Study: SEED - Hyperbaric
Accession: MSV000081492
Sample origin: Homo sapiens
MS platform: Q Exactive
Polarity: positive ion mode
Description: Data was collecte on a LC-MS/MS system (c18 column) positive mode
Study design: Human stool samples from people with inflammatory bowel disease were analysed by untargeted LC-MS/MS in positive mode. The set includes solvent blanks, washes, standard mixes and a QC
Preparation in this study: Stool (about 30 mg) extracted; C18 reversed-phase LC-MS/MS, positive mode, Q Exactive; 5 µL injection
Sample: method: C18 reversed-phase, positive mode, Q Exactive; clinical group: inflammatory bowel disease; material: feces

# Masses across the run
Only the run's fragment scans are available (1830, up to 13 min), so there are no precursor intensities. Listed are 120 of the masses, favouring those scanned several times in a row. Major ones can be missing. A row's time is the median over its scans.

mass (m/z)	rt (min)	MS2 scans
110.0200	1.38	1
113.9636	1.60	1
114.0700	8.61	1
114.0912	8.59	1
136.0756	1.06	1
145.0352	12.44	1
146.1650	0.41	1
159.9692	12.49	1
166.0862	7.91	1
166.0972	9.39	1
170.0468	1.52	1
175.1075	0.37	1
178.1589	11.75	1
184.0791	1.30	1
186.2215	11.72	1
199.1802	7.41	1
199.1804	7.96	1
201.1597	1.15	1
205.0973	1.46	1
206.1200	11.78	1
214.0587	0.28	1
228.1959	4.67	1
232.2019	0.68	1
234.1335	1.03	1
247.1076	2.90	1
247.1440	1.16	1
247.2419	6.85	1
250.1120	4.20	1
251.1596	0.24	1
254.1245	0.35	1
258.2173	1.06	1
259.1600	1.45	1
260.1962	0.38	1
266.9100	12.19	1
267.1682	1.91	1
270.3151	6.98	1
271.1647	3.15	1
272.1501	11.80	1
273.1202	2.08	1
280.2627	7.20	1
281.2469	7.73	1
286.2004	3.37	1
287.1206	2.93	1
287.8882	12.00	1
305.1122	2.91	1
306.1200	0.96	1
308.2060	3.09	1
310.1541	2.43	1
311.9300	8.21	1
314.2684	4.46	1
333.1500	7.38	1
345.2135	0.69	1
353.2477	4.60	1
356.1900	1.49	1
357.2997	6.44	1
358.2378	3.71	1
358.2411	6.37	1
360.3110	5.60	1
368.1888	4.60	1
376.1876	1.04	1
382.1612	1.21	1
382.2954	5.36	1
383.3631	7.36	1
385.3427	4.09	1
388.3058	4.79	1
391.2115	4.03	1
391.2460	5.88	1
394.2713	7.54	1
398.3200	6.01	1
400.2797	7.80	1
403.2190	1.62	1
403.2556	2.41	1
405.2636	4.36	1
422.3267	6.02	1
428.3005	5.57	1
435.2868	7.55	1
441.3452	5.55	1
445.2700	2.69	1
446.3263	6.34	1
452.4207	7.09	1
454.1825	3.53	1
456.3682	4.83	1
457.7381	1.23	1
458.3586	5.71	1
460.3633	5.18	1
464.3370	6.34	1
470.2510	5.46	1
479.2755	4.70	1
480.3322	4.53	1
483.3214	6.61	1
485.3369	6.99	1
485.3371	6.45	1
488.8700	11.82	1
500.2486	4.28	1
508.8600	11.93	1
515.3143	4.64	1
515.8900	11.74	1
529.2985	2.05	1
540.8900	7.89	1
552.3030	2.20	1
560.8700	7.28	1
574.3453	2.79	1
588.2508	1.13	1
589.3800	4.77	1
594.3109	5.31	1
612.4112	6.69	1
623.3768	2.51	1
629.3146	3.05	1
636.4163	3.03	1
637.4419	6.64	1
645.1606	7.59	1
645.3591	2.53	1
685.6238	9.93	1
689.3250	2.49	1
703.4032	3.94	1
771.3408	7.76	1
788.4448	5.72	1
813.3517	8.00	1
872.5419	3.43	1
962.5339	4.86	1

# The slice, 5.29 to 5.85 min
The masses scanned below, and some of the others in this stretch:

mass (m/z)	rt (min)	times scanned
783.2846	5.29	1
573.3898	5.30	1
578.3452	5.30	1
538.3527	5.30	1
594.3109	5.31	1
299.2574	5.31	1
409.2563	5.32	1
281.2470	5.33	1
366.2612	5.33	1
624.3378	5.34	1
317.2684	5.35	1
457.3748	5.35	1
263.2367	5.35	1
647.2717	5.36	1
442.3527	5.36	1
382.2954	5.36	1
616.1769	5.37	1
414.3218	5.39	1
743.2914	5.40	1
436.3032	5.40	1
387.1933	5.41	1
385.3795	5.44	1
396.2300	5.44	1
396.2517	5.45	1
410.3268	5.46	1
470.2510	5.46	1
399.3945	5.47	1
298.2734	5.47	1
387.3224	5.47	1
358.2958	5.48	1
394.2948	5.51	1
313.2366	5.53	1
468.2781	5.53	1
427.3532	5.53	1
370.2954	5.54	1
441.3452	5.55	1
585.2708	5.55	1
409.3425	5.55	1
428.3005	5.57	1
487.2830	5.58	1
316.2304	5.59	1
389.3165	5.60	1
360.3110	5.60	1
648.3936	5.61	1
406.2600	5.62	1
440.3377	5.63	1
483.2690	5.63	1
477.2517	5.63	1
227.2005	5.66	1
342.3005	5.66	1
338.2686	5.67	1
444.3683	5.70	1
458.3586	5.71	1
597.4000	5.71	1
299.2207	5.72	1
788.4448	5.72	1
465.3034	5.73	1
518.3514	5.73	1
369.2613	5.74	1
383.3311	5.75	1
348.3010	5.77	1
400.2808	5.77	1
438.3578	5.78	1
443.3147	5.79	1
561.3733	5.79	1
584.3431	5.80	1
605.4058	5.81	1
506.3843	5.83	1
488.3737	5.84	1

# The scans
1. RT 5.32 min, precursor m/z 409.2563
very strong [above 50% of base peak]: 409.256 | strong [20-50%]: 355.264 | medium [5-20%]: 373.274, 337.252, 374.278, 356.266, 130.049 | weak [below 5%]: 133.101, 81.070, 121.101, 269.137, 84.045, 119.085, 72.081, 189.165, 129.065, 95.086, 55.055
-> Tentative composition C21H38NaO6+. Another ion of the same compound would help confirm this.

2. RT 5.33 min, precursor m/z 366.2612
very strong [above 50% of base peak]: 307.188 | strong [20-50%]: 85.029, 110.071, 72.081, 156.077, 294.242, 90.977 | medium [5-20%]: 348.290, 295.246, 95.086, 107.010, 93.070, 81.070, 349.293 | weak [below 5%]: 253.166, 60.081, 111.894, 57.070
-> Tentatively the lipid CAR 12:0 (C19H37NO4, [M+Na]+). Confidence 0.56.
Peak formulas, by exact mass:
307.188 = C16H28NaO4+ loss of C3H9N
294.242 = C18H32NO2+
107.010 = C4H4NaO2+
95.086 = C7H11+
93.070 = C7H9+
85.029 = C4H5O2+
81.070 = C6H9+
72.081 = C4H10N+

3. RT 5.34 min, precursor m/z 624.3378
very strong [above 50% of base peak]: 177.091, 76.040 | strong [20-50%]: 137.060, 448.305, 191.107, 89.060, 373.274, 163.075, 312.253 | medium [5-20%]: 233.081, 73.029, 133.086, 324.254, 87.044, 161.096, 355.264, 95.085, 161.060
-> Ion C32H50NO11+, likely [M+H]+ of C32H49NO11; structure open. Confidence 0.77.
Peak formulas, by exact mass:
448.305 = C26H42NO5+
373.274 = C24H37O3+
355.264 = C24H35O2+
324.254 = C19H34NO3+
312.253 = C18H34NO3+
233.081 = C13H13O4+
191.107 = C12H15O2+
177.091 = C11H13O2+
163.075 = C10H11O2+
161.096 = C11H13O+
161.060 = C10H9O2+
137.060 = C8H9O2+
133.086 = C6H13O3+
95.085 = C7H11+
89.060 = C4H9O2+
87.044 = C4H7O2+
76.040 = C2H6NO2+
73.029 = C3H5O2+

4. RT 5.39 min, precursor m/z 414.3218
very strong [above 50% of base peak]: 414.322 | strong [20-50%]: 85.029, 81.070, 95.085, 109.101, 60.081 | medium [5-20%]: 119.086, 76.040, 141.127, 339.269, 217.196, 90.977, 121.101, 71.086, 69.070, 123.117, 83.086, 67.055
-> acylcarnitine; CAR 16:1;O; C23H43NO5; [M+H]+.
Peak formulas, by exact mass:
414.322 = C23H44NO5+ (precursor)
217.196 = C16H25+
141.127 = C9H17O+
123.117 = C9H15+
121.101 = C9H13+
119.086 = C9H11+
109.101 = C8H13+
95.085 = C7H11+
85.029 = C4H5O2+
83.086 = C6H11+
81.070 = C6H9+
76.040 = C2H6NO2+
71.086 = C5H11+
69.070 = C5H9+
67.055 = C5H7+
60.081 = C3H10N+

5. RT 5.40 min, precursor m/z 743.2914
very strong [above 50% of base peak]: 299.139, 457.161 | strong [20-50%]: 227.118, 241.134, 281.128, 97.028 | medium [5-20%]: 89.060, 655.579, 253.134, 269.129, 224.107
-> Tentative composition C39H43N4O11+. Confidence 0.77.
Peak formulas, by exact mass:
457.161 = C23H25N2O8+
299.139 = C17H19N2O3+
281.128 = C17H17N2O2+
269.129 = C16H17N2O2+
253.134 = C16H17N2O+
241.134 = C15H17N2O+
227.118 = C14H15N2O+
224.107 = C15H14NO+
97.028 = C5H5O2+

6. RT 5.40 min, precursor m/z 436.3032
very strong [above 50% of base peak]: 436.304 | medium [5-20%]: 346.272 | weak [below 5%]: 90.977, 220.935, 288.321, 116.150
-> Elutes with scan 4, and the two masses fit one molecule, C23H43NO5, as [M+H]+ there and [M+Na]+ here. That would make the ion C23H43NNaO5+.

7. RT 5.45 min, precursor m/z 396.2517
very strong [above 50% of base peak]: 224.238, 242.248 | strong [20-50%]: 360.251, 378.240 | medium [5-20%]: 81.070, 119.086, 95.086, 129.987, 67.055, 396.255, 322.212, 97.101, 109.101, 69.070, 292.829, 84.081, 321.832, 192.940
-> Ion C18H39NO6P+, likely [M+H]+ of C18H38NO6P; structure open. Confidence 0.75.
Peak formulas, by exact mass:
396.255 = C18H39NO6P+ (precursor)
378.240 = C18H37NO5P+ loss of H2O
242.248 = C15H32NO+
224.238 = C15H30N+
119.086 = C9H11+
109.101 = C8H13+
97.101 = C7H13+
95.086 = C7H11+
84.081 = C5H10N+
81.070 = C6H9+
69.070 = C5H9+
67.055 = C5H7+

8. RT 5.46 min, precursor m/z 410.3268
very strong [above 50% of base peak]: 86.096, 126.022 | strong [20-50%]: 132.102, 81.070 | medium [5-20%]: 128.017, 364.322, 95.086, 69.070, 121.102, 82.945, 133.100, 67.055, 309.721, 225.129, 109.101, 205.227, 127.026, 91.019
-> Ion C24H44NO4+, likely [M+H]+ of C24H43NO4; structure open. Confidence 0.86. Likely class: Carboxylic acids and derivatives.
Peak formulas, by exact mass:
364.322 = C23H42NO2+ loss of CH2O2
133.100 = C10H13+
132.102 = C6H14NO2+
121.102 = C9H13+
109.101 = C8H13+
95.086 = C7H11+
86.096 = C5H12N+
81.070 = C6H9+
69.070 = C5H9+
67.055 = C5H7+

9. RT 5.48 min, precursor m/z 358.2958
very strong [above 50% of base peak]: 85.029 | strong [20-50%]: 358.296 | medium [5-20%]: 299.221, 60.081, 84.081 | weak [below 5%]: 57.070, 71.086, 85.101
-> Fragments are those of a acylcarnitine. Mass fits CAR 13:0, C20H39NO4, as [M+H]+.
Peak formulas, by exact mass:
358.296 = C20H40NO4+ (precursor)
299.221 = C17H31O4+ loss of C3H9N
85.029 = C4H5O2+
84.081 = C5H10N+
71.086 = C5H11+
60.081 = C3H10N+
57.070 = C4H9+

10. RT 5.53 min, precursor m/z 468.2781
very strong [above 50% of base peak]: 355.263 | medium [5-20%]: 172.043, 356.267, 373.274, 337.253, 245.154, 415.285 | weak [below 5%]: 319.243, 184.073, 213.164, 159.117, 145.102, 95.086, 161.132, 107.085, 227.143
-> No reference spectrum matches. Ranked ion formulas (unconfirmed): C25H42NO5S+ 0.80. Assuming C25H42NO5S+: assigned ions: 373.274 C24H37O3+, 355.263 C24H35O2+, 337.253 C24H33O+, 319.243 C24H31+, 245.154 C16H21O2+, 213.164 C16H21+, 172.043 C7H10NO2S+, 159.117 C12H15+.

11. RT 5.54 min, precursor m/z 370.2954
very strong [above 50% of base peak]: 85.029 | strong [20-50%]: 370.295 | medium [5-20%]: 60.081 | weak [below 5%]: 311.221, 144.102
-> Ion C21H40NO4+, likely [M]+ of C21H40NO4; structure open. Confidence 0.89. Likely class: Fatty Acyls.
Peak formulas, by exact mass:
370.295 = C21H40NO4+ (precursor)
311.221 = C18H31O4+ loss of C3H9N
85.029 = C4H5O2+
60.081 = C3H10N+

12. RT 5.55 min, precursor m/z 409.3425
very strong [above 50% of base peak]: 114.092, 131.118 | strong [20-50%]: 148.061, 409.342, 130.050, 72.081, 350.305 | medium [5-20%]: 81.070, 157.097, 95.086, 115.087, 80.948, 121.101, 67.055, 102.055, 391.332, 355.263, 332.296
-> Tentative composition C24H45N2O3+. Confidence 0.81.
Peak formulas, by exact mass:
409.342 = C24H45N2O3+ (precursor)
391.332 = C24H43N2O2+ loss of H2O
350.305 = C22H40NO2+ loss of C2H5NO
332.296 = C22H38NO+ loss of C2H7NO2
157.097 = C7H13N2O2+
131.118 = C6H15N2O+
130.050 = C5H8NO3+
121.101 = C9H13+
115.087 = C5H11N2O+
114.092 = C6H12NO+
102.055 = C4H8NO2+
95.086 = C7H11+
81.070 = C6H9+
72.081 = C4H10N+
67.055 = C5H7+

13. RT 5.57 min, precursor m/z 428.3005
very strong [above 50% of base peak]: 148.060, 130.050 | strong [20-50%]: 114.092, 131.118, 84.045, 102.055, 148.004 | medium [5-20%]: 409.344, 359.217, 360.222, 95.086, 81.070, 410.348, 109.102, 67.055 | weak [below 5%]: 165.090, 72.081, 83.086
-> Ion C23H42NO6+, likely [M+H]+ of C23H41NO6; structure open. Confidence 0.81. Likely class: Carboxylic acids and derivatives.
Ranked candidates for C23H41NO6 [M+H]+:
CCCCCCCC(=O)CCCCCCCCCC(=O)NC(CCC(=O)O)C(=O)O (in silico), p=0.06
CCC(=O)CCC(NC(=O)CCCCCCCCCCCCCCC(=O)O)C(=O)O, p=0.06
none of these, p=0.88
Peak formulas, by exact mass:
165.090 = C10H13O2+
148.060 = C5H10NO4+
130.050 = C5H8NO3+
114.092 = C6H12NO+
109.102 = C8H13+
102.055 = C4H8NO2+
95.086 = C7H11+
84.045 = C4H6NO+
83.086 = C6H11+
81.070 = C6H9+
72.081 = C4H10N+
67.055 = C5H7+

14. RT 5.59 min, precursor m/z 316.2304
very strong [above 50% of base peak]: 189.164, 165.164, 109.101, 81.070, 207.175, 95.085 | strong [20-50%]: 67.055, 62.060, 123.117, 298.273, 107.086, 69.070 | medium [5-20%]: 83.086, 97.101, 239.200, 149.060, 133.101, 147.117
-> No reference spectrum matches. Ranked ion formulas (unconfirmed): C17H34NO2S+ 0.87. Top candidate: [M+H]+ of C17H33NO2S. Assuming C17H34NO2S+: fragment formulas: 239.200 C15H27O2+, 207.175 C14H23O+, 189.164 C14H21+, 165.164 C12H21+, 147.117 C11H15+, 133.101 C10H13+, 123.117 C9H15+, 109.101 C8H13+, 107.086 C8H11+, 97.101 C7H13+, 95.085 C7H11+, 83.086 C6H11+, 81.070 C6H9+, 69.070 C5H9+, 67.055 C5H7+, 62.060 C2H8NO+.

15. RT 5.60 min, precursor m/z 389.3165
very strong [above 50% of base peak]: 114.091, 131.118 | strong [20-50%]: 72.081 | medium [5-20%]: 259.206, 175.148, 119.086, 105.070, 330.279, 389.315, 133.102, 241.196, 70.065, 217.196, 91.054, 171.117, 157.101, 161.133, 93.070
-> Tentative composition C24H41N2O2+. A better scan would help confirm this. Confidence 0.72.
Peak formulas, by exact mass:
389.315 = C24H41N2O2+ (precursor)
330.279 = C22H36NO+ loss of C2H5NO
259.206 = C18H27O+
241.196 = C18H25+
217.196 = C16H25+
175.148 = C13H19+
171.117 = C13H15+
161.133 = C12H17+
157.101 = C12H13+
133.102 = C10H13+
131.118 = C6H15N2O+
119.086 = C9H11+
114.091 = C6H12NO+
105.070 = C8H9+
93.070 = C7H9+
91.054 = C7H7+
72.081 = C4H10N+
70.065 = C4H8N+

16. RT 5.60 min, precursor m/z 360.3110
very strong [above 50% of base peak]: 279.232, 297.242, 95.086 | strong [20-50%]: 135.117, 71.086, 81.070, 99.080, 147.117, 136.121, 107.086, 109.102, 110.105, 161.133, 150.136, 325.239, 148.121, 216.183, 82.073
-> Tentative composition C20H42NO4+. Confidence 0.73.
Peak formulas, by exact mass:
297.242 = C18H33O3+
279.232 = C18H31O2+
161.133 = C12H17+
147.117 = C11H15+
135.117 = C10H15+
109.102 = C8H13+
107.086 = C8H11+
99.080 = C6H11O+
95.086 = C7H11+
81.070 = C6H9+
71.086 = C5H11+

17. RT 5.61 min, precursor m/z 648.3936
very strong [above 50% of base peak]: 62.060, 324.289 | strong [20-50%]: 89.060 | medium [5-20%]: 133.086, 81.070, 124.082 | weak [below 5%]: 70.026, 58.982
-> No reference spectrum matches. Ranked ion formulas (unconfirmed): C32H58NO12+ 0.25. Precursor loses C12H20O10 to 324.289. Low-mass fragments fit 133.086 C6H13O3+, 89.060 C4H9O2+, 81.070 C6H9+, 62.060 C2H8NO+. Commonly read as 89.060 (polyethylene glycol unit), though other structures fit.

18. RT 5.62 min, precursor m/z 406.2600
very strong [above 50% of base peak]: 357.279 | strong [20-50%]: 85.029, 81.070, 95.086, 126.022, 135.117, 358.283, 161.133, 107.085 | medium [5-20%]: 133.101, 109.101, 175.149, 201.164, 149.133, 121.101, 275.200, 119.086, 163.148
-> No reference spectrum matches. No formula scored well. Low-mass fragments fit 163.148 C12H19+, 161.133 C12H17+, 149.133 C11H17+, 135.117 C10H15+, 133.101 C10H13+, 121.101 C9H13+, 119.086 C9H11+, 109.101 C8H13+, 107.085 C8H11+, 95.086 C7H11+, 85.029 C4H5O2+, 81.070 C6H9+.

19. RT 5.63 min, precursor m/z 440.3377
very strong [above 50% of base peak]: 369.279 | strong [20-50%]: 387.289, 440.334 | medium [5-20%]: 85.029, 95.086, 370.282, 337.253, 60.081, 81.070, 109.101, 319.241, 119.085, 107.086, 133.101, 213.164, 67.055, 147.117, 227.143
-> Ion C25H46NO5+, likely [M+NH4]+ of C25H42O5; structure open. Confidence 0.93. Likely class: Steroids and steroid derivatives.
Ranked candidates for C25H42O5 [M+NH4]+:
CC(CC(C)C1CCC2C3C(O)CC4CC(O)CCC4(C)C3CC(O)C12C)C(=O)O, p=0.08
Cholic Acid, Methyl Ester, COC(=O)CCC(C)C1CCC2C3C(O)CC4CC(O)CCC4(C)C3CC(O)C12C, p=0.05
Homocholic acid, CC(CCCC(=O)O)C1CCC2C3C(O)CC4CC(O)CCC4(C)C3CC(O)C12C, p=0.04
none of these, p=0.83
Peak formulas, by exact mass:
440.334 = C25H46NO5+ (precursor)
387.289 = C25H39O3+ loss of 2 H2O + NH3
369.279 = C25H37O2+
337.253 = C24H33O+
227.143 = C16H19O+
213.164 = C16H21+
147.117 = C11H15+
133.101 = C10H13+
119.085 = C9H11+
109.101 = C8H13+
107.086 = C8H11+
95.086 = C7H11+
85.029 = C4H5O2+
81.070 = C6H9+
67.055 = C5H7+

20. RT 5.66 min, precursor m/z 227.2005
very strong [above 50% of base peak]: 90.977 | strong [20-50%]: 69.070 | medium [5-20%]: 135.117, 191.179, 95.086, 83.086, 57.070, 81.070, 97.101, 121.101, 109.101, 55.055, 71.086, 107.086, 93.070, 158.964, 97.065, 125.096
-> Ion C14H27O2+, likely [M+H]+ of C14H26O2; structure open. Some main peaks are unassigned, so the spectrum may be mixed.

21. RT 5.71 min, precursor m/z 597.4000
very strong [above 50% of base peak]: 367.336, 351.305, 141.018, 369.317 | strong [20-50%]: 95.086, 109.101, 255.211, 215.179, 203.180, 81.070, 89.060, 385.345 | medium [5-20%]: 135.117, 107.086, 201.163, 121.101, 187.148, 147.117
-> Ion C33H57O9+, likely [M+H]+ of C33H56O9; structure open. Confidence 0.85.
Peak formulas, by exact mass:
385.345 = C27H45O+
369.317 = C26H41O+
367.336 = C27H43+
255.211 = C19H27+
215.179 = C16H23+
203.180 = C15H23+
201.163 = C15H21+
187.148 = C14H19+
147.117 = C11H15+
141.018 = C6H5O4+
135.117 = C10H15+
121.101 = C9H13+
109.101 = C8H13+
107.086 = C8H11+
95.086 = C7H11+
81.070 = C6H9+

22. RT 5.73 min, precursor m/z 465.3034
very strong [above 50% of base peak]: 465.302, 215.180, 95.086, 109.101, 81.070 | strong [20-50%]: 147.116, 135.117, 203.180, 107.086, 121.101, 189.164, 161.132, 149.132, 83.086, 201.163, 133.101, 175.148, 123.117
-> Ion C27H45O4S+, likely [M+H-2H2O]+ of C27H48O6S; structure open. Confidence 0.89. Likely class: Steroids and steroid derivatives.
Ranked candidates:
CC(CCCC(C)C1CCC2C3C(O)CC4CC(O)CCC4(C)C3CCC12C)COS(=O)(=O)O as [M+H-2H2O]+ (in silico), p=0.10
CC(C)=CCCC(C)C1CCC2C3CC=C4CC(OS(=O)(=O)O)CCC4(C)C3CCC12C as [M+H]+, p=0.07
CC(C)C(CCC(C)C1CCC2C3C(O)CC4CC(O)CCC4(C)C3CCC12C)OS(=O)(=O)O as [M+H-2H2O]+, p=0.05
none of these, p=0.78
Peak formulas, by exact mass:
465.302 = C27H45O4S+ (precursor)
215.180 = C16H23+
203.180 = C15H23+
201.163 = C15H21+
189.164 = C14H21+
175.148 = C13H19+
161.132 = C12H17+
149.132 = C11H17+
147.116 = C11H15+
135.117 = C10H15+
133.101 = C10H13+
123.117 = C9H15+
121.101 = C9H13+
109.101 = C8H13+
107.086 = C8H11+
95.086 = C7H11+
83.086 = C6H11+
81.070 = C6H9+

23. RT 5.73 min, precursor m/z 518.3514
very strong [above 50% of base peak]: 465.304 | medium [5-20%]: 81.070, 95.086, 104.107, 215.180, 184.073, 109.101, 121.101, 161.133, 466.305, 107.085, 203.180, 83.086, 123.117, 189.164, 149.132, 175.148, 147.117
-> Comes out with scan 22, and together they fit one molecule, C27H48O6S, as [M+H-2H2O]+ there and [M+NH4]+ here. So this ion is probably C27H52NO6S+.
Ranked candidates for C27H48O6S [M+NH4]+:
CC(CCCC(C)C1CCC2C3C(O)CC4CC(O)CCC4(C)C3CCC12C)COS(=O)(=O)O (in silico), p=0.11
none of these, p=0.89
Peak formulas, by exact mass:
465.304 = C27H45O4S+ loss of 2 H2O + NH3
215.180 = C16H23+
203.180 = C15H23+
189.164 = C14H21+
175.148 = C13H19+
161.133 = C12H17+
149.132 = C11H17+
147.117 = C11H15+
123.117 = C9H15+
121.101 = C9H13+
109.101 = C8H13+
107.085 = C8H11+
95.086 = C7H11+
83.086 = C6H11+
81.070 = C6H9+

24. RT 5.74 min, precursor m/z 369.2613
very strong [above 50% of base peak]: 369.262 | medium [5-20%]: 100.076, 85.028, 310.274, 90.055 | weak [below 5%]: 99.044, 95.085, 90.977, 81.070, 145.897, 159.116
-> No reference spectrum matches. No formula scored well. Low-mass fragments fit 100.076 C5H10NO+, 99.044 C5H7O2+, 95.085 C7H11+, 90.055 C3H8NO2+, 85.028 C4H5O2+, 81.070 C6H9+.

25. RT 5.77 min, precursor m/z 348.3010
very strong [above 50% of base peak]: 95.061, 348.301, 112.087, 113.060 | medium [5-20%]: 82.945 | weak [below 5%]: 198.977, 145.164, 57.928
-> Ion C21H38N3O+, likely [M+H]+ of C21H37N3O; structure open. Confidence 0.75. Likely class: Fatty Acyls.
Peak formulas, by exact mass:
348.301 = C21H38N3O+ (precursor)
112.087 = C5H10N3+
95.061 = C5H7N2+

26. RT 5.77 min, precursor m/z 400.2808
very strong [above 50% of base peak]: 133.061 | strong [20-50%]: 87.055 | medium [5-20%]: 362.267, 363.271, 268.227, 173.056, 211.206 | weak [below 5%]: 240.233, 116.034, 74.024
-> [M+H]+ of C20H37N3O5; a weak lead is CCCCCCCCCCCCCC(=O)NCC(=O)NC(CC(N)=O)C(=O)O or something close to it. Confidence 0.68.
Peak formulas, by exact mass:
268.227 = C16H30NO2+
240.233 = C15H30NO+
211.206 = C14H27O+
173.056 = C6H9N2O4+
133.061 = C4H9N2O3+
116.034 = C4H6NO3+
87.055 = C3H7N2O+

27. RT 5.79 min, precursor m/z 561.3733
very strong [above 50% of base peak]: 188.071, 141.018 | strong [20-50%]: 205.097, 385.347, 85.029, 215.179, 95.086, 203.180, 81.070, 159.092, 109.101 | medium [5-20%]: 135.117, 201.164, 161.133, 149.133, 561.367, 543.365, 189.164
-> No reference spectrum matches. No formula scored well. Precursor loses H2O to 543.365. Low-mass fragments fit 161.133 C12H17+, 159.092 C10H11N2+, 149.133 C11H17+, 141.018 C6H5O4+, 135.117 C10H15+, 109.101 C8H13+, 95.086 C7H11+, 85.029 C4H5O2+, 81.070 C6H9+. Commonly read as 159.092 (tryptophan immonium), though other structures fit.

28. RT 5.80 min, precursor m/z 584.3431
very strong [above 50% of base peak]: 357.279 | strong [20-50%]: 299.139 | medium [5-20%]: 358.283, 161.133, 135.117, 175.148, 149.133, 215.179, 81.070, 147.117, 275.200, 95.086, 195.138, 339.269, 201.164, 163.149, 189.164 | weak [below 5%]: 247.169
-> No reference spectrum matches. No formula scored well. Low-mass fragments fit 163.149 C12H19+, 161.133 C12H17+, 149.133 C11H17+, 147.117 C11H15+, 135.117 C10H15+, 95.086 C7H11+, 81.070 C6H9+.

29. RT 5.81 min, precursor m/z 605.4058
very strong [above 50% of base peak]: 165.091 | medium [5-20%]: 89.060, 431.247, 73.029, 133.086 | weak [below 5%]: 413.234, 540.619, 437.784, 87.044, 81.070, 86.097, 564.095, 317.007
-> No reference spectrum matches. No formula scored well. Low-mass fragments fit 133.086 C6H13O3+, 89.060 C4H9O2+, 73.029 C3H5O2+. Commonly read as 89.060 (polyethylene glycol unit), though other structures fit.

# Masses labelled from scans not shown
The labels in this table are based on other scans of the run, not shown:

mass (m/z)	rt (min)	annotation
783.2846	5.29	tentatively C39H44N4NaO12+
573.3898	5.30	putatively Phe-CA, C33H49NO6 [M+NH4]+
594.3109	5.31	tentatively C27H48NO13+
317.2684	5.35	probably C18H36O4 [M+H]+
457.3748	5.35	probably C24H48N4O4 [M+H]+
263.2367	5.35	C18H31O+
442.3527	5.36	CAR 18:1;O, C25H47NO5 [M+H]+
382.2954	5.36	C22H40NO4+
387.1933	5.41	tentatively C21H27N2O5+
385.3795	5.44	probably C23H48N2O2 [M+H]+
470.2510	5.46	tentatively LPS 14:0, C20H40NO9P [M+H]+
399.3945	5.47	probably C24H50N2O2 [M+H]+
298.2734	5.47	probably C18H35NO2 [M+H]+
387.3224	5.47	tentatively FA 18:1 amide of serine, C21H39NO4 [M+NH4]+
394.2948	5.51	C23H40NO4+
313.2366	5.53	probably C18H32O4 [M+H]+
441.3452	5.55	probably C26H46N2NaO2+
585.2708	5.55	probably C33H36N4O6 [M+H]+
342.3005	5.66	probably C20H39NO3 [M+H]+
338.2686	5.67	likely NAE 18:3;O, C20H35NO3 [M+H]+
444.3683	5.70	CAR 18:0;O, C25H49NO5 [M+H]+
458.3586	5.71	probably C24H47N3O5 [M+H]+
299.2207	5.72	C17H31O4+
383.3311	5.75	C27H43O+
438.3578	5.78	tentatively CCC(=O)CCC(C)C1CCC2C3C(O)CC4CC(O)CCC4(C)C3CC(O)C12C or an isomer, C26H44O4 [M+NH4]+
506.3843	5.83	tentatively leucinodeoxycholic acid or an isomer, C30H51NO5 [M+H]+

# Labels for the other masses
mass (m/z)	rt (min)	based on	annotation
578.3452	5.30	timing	probably [M+Na]+ of the molecule that gives 573.3898 (putatively Phe-CA)
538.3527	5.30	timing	probably [M+H-H2O]+ of the molecule that gives 573.3898 (putatively Phe-CA)
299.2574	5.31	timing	probably [M+H-H2O]+ of the molecule that gives 317.2684 (C18H36O4)
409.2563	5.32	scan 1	tentatively C21H38NaO6+
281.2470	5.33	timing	probably [M+H-2H2O]+ of the molecule that gives 317.2684 (C18H36O4)
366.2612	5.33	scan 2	tentatively CAR 12:0, C19H37NO4 [M+Na]+
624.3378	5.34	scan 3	probably C32H49NO11 [M+H]+
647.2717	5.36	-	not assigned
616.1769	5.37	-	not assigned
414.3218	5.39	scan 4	CAR 16:1;O, C23H43NO5 [M+H]+
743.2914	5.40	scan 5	tentatively C39H43N4O11+
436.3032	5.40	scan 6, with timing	probably [M+Na]+ of the molecule that gives 414.3218 (CAR 16:1;O)
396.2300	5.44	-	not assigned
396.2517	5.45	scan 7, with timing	probably C18H38NO6P [M+H]+, though it may just be [M+K]+ of the molecule that gives 358.2958 (CAR 13:0)
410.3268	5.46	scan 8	probably C24H43NO4 [M+H]+
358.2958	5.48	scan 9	CAR 13:0, C20H39NO4 [M+H]+
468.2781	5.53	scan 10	not assigned
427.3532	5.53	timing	probably [M+NH4]+ of the molecule that gives 410.3268 (C24H43NO4)
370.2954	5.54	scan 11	probably C21H40NO4 [M]+
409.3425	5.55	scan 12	tentatively C24H45N2O3+
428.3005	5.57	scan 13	probably C23H41NO6 [M+H]+
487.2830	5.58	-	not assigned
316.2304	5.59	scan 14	not assigned
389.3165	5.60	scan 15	tentatively C24H41N2O2+
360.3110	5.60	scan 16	tentatively C20H42NO4+
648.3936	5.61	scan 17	not assigned
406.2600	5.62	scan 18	not assigned
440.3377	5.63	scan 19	probably C25H42O5 [M+NH4]+
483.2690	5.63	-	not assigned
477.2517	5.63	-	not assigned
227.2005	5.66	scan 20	probably C14H26O2 [M+H]+ (the spectrum may be mixed)
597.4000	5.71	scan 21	probably C33H56O9 [M+H]+
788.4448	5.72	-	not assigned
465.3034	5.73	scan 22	probably C27H48O6S [M+H-2H2O]+
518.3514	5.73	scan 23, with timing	probably [M+NH4]+ of the molecule that gives 465.3034 (C27H48O6S)
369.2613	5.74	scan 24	not assigned
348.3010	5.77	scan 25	probably C21H37N3O [M+H]+
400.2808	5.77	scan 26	tentatively CCCCCCCCCCCCCC(=O)NCC(=O)NC(CC(N)=O)C(=O)O or an isomer, C20H37N3O5 [M+H]+
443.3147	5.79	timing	probably [M+Na]+ of the molecule that gives 438.3578 (C26H44O4)
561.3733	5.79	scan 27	not assigned
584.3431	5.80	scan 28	not assigned
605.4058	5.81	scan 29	not assigned
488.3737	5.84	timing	probably [M+H-H2O]+ of the molecule that gives 506.3843 (tentatively leucinodeoxycholic acid or an isomer)

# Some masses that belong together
- At 5.30 min, 3 masses probably come from one molecule, putatively Phe-CA (C33H49NO6): 573.3898 [M+NH4]+, 578.3452 [M+Na]+ and 538.3527 [M+H-H2O]+.
- At 5.35 min, 3 masses probably come from one molecule, C18H36O4: 317.2684 [M+H]+, 299.2574 [M+H-H2O]+ and 281.2470 [M+H-2H2O]+.
- At 5.39 min, 2 masses probably come from one molecule, CAR 16:1;O (C23H43NO5): 414.3218 [M+H]+ and 436.3032 [M+Na]+.
- At 5.46 min, 2 masses probably come from one molecule, C24H43NO4: 410.3268 [M+H]+ and 427.3532 [M+NH4]+.
- At 5.73 min, 2 masses probably come from one molecule, C27H48O6S: 465.3034 [M+H-2H2O]+ and 518.3514 [M+NH4]+.
- At 5.78 min, 2 masses probably come from one molecule, tentatively CCC(=O)CCC(C)C1CCC2C3C(O)CC4CC(O)CCC4(C)C3CC(O)C12C or an isomer (C26H44O4): 438.3578 [M+NH4]+ and 443.3147 [M+Na]+.
- At 5.83 min, 2 masses probably come from one molecule, tentatively leucinodeoxycholic acid or an isomer (C30H51NO5): 506.3843 [M+H]+ and 488.3737 [M+H-H2O]+.